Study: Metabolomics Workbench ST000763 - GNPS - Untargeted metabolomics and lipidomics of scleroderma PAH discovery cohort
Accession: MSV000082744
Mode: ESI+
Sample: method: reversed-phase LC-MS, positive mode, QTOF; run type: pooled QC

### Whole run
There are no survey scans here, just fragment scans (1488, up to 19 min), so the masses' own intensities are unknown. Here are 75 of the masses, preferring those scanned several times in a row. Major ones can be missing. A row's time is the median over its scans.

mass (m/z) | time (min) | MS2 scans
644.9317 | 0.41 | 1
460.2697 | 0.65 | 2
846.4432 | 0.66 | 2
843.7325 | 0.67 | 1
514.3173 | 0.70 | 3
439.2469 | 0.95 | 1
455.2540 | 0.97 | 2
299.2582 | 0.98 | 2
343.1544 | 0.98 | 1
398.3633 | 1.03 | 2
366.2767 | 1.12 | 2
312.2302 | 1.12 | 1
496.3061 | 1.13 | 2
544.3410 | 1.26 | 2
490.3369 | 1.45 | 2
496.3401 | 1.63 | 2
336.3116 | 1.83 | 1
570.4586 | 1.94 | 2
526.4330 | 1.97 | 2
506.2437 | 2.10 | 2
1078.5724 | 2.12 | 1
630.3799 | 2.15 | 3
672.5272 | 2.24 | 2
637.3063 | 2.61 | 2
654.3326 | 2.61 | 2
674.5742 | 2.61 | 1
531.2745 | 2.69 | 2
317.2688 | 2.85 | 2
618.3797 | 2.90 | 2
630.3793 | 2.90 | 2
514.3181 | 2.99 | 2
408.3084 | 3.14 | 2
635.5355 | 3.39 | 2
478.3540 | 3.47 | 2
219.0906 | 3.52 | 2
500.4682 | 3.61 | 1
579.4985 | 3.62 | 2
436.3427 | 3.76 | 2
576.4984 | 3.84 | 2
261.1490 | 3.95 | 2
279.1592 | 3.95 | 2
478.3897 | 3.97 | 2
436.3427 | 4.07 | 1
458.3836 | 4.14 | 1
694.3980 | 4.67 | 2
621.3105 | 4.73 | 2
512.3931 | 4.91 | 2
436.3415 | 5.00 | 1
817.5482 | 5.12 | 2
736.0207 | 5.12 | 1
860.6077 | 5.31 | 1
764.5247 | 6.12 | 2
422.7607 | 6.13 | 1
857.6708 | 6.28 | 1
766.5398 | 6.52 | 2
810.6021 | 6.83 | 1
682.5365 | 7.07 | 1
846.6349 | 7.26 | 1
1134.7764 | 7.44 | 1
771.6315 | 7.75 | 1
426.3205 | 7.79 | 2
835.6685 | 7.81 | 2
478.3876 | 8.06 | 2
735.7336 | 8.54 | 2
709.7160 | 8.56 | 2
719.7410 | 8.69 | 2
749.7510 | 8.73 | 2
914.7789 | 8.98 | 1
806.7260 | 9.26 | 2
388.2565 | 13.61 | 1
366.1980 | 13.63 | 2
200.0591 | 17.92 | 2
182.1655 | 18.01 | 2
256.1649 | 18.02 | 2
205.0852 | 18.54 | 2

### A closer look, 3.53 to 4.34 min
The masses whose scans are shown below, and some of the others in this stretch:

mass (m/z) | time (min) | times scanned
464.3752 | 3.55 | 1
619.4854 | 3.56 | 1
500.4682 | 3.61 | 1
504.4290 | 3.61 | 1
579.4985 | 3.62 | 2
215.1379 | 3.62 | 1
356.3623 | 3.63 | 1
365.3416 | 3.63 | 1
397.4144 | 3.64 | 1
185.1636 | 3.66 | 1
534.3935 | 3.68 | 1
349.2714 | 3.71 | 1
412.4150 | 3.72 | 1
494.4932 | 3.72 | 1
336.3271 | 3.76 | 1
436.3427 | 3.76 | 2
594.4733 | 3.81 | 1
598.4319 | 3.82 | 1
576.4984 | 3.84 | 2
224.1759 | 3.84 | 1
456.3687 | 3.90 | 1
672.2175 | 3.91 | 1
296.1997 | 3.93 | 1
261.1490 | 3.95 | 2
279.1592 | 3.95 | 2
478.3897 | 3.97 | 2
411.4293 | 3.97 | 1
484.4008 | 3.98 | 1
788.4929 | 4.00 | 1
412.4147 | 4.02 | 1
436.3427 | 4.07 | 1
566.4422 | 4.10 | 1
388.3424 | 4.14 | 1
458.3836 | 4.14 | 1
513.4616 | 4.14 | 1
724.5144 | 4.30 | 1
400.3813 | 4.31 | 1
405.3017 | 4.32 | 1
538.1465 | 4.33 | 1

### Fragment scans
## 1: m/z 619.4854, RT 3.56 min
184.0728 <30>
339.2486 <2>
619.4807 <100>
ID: [M+H]+ of SM 28:1;O2, C33H67N2O6P (rule-based lipid annotation). Only the total of carbons and double bonds is known.

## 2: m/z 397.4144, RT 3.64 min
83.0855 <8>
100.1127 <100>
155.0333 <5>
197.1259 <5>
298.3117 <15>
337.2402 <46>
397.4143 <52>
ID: Ion formula C25H53N2O+; adduct and structure open.
Fragment ions: 83.0855 C6H11+; 100.1127 C6H14N+; 298.3117 C19H40NO+ (C6H13N lost); 397.4143 C25H53N2O+ precursor
Structure candidates for C25H52N2O [M+H]+, most likely first: CCCCCCCCCCCCCCCCCCC(=O)NCCCCCCN (in silico): 14%; other: 86%

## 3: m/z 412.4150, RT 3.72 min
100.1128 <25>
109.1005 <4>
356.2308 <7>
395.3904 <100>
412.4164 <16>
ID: Ion formula C26H54NO2+; adduct and structure open.
Fragment ions: 100.1128 C6H14N+; 109.1005 C8H13+; 395.3904 C26H51O2+ (NH3 lost); 412.4164 C26H54NO2+ precursor
Structure candidates for C26H53NO2 [M+H]+, most likely first: N-(1-hydroxyhexan-2-yl)icosanamide, CCCCCCCCCCCCCCCCCCCC(=O)NC(CO)CCCC: 11%; 2-aminoethyl tetracosanoate, CCCCCCCCCCCCCCCCCCCCCCCC(=O)OCCN: 4%; CCCCCCCCCCCCCCCCCCCC(=O)NCCCCCCO (in silico): 4%; other: 81%

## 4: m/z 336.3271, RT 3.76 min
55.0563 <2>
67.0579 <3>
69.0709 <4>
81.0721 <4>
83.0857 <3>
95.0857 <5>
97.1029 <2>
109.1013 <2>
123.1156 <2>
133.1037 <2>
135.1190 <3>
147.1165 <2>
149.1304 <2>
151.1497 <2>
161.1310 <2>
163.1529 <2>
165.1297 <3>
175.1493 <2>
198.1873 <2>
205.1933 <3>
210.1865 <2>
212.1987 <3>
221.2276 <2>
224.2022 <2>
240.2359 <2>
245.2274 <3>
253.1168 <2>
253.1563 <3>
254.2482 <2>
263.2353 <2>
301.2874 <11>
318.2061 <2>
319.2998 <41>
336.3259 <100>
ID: Ion formula C22H42NO+; adduct and structure open.
Fragment ions: 69.0709 C5H9+; 83.0857 C6H11+; 95.0857 C7H11+; 109.1013 C8H13+; 147.1165 C11H15+; 175.1493 C13H19+; 210.1865 C13H24NO+; 221.2276 C16H29+; 224.2022 C14H26NO+; 254.2482 C16H32NO+ (C6H10 lost); 319.2998 C22H39O+ (NH3 lost); 336.3259 C22H42NO+ precursor

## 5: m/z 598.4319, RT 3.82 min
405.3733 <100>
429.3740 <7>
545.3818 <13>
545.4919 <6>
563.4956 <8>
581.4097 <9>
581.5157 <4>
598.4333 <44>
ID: C33H60NO8+; most likely C33H56O8 as [M+NH4]+. No structure assigned.
Fragment ions: 405.3733 C27H49O2+; 429.3740 C29H49O2+; 581.4097 C33H57O8+ (NH3 lost); 598.4333 C33H60NO8+ precursor
Structure candidates for C33H56O8 [M+NH4]+, most likely first: CCCCCCCCCCCCCCCCCCCCCc1cc(O)cc(OC2OC(C(=O)O)C(O)C(O)C2O)c1 (in silico): 21%; other: 79%

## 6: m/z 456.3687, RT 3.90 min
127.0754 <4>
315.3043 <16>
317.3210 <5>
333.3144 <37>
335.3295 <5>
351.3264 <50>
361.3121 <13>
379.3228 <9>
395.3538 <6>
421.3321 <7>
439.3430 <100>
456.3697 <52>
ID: C26H50NO5+; most likely C26H46O5 as [M+NH4]+. No structure assigned. Likely class: Fatty Acyls.
Fragment ions: 127.0754 C7H11O2+; 315.3043 C23H39+; 317.3210 C23H41+; 333.3144 C23H41O+; 351.3264 C23H43O2+; 361.3121 C24H41O2+; 379.3228 C24H43O3+ (C2H7NO2 lost); 395.3538 C25H47O3+ (CH3NO2 lost); 421.3321 C26H45O4+ (H2O + NH3 lost); 439.3430 C26H47O5+ (NH3 lost); 456.3697 C26H50NO5+ precursor
Structure candidates for C26H46O5 [M+NH4]+, most likely first: CCCCCCCCCCCCCCCCCC=C1CC(CO)(COC(C)=O)OC1=O: 46%; other: 54%

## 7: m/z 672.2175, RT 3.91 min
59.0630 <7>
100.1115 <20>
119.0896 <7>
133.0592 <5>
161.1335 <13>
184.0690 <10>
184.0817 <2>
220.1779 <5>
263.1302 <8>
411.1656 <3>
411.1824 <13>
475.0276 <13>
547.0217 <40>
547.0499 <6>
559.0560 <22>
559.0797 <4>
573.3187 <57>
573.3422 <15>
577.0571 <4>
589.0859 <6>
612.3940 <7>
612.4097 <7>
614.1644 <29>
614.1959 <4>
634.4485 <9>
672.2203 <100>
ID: Low-mass fragments fit 161.1335 C12H17+, 100.1115 C6H14N+.

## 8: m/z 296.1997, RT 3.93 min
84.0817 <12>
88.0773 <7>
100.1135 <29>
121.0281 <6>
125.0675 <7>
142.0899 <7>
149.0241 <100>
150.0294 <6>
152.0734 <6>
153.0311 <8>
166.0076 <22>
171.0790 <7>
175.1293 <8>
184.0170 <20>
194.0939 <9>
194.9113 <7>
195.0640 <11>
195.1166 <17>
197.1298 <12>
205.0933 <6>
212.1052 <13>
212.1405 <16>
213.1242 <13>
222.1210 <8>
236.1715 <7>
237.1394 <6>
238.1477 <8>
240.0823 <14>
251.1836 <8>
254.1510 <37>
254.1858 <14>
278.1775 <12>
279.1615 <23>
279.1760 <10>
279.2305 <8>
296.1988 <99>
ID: Low-mass fragments fit 84.0817 C5H10N+.

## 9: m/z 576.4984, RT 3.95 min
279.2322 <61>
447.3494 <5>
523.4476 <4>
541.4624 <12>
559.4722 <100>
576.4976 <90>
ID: C36H66NO4+; most likely C36H62O4 as [M+NH4]+. No structure assigned.
Fragment ions: 279.2322 C18H31O2+; 447.3494 C28H47O4+; 541.4624 C36H61O3+ (H2O + NH3 lost); 559.4722 C36H63O4+ (NH3 lost); 576.4976 C36H66NO4+ precursor

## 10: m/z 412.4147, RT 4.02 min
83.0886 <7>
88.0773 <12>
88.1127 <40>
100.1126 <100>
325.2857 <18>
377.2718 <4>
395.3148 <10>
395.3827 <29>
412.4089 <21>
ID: Ion formula C26H54NO2+; adduct and structure open. A better scan would help confirm this.
Fragment ions: 88.1127 C5H14N+; 100.1126 C6H14N+

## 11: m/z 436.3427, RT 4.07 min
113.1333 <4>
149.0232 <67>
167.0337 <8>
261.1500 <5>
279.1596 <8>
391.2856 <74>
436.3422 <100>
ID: C26H46NO4+; most likely C26H42O4 as [M+NH4]+. No structure assigned.
Fragment ions: 113.1333 C8H17+; 149.0232 C8H5O3+; 167.0337 C8H7O4+; 279.1596 C16H23O4+; 391.2856 C24H39O4+ (C2H7N lost); 436.3422 C26H46NO4+ precursor

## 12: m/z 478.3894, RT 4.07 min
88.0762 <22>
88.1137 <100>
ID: Best ion formula, uncertain: C29H52NO4+. A better scan would help confirm this.

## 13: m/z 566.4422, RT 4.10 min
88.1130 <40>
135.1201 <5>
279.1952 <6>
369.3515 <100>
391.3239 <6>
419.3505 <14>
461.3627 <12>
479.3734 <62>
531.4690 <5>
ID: Ion formula C33H60NO6+; adduct and structure open.
Fragment ions: 279.1952 C17H27O3+; 369.3515 C27H45+; 391.3239 C25H43O3+; 461.3627 C29H49O4+; 479.3734 C29H51O5+ (C4H9NO lost)

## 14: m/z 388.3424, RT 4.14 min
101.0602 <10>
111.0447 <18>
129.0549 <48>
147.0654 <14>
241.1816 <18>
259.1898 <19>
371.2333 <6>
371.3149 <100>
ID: Ion formula C22H46NO4+; adduct and structure open. Likely class: Fatty Acyls.
Fragment ions: 101.0602 C5H9O2+; 111.0447 C6H7O2+; 129.0549 C6H9O3+; 147.0654 C6H11O4+; 259.1898 C14H27O4+; 371.3149 C22H43O4+ (NH3 lost)

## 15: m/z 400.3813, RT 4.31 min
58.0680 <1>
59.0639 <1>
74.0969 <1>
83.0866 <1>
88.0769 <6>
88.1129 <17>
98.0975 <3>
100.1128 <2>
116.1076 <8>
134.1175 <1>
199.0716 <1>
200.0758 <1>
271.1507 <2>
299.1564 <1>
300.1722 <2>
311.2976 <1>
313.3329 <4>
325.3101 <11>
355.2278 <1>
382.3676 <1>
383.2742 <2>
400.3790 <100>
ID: C24H50NO3+; most likely C24H49NO3 as [M+H]+. No structure assigned.
Fragment ions: 74.0969 C4H12N+; 83.0866 C6H11+; 88.0769 C4H10NO+; 88.1129 C5H14N+; 98.0975 C6H12N+; 100.1128 C6H14N+; 116.1076 C6H14NO+; 134.1175 C6H16NO2+; 325.3101 C21H41O2+ (C3H9NO lost); 382.3676 C24H48NO2+ (H2O lost); 400.3790 C24H50NO3+ precursor
Structure candidates for C24H49NO3 [M+H]+, most likely first: N,N-bis(3-hydroxypropyl)octadecanamide, CCCCCCCCCCCCCCCCCC(=O)N(CCCO)CCCO: 10%; N,N-bis(2-hydroxypropyl)octadecanamide, CCCCCCCCCCCCCCCCCC(=O)N(CC(C)O)CC(C)O: 4%; other: 86%

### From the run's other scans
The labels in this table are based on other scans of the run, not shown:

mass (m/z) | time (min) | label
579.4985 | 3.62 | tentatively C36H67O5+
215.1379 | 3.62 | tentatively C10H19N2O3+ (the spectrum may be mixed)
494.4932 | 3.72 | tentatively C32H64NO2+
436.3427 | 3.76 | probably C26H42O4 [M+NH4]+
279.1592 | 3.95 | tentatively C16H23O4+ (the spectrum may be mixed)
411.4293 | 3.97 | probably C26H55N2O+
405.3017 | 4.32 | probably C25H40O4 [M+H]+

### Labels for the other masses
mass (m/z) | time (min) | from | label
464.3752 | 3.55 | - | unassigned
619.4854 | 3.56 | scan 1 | SM 28:1;O2, C33H67N2O6P [M+H]+
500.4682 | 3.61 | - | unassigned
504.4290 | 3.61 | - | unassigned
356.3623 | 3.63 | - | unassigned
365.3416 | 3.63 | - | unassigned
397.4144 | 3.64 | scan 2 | C25H53N2O+
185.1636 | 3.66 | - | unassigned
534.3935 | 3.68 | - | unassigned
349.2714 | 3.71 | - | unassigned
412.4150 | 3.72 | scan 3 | C26H54NO2+
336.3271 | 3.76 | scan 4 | C22H42NO+
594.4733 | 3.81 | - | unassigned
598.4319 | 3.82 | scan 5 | probably C33H56O8 [M+NH4]+
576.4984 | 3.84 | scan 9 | probably C36H62O4 [M+NH4]+
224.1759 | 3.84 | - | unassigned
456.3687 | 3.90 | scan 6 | probably C26H46O5 [M+NH4]+
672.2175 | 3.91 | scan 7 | unassigned
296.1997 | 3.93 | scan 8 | unassigned
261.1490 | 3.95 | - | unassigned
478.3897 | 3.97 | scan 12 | tentatively C29H52NO4+
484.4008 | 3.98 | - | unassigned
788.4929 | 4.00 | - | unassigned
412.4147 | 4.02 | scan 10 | probably C26H54NO2+
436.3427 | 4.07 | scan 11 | probably C26H42O4 [M+NH4]+
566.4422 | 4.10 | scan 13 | C33H60NO6+
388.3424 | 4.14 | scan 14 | C22H46NO4+
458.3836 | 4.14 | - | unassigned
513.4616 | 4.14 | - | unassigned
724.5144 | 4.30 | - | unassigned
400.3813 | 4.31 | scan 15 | probably C24H49NO3 [M+H]+
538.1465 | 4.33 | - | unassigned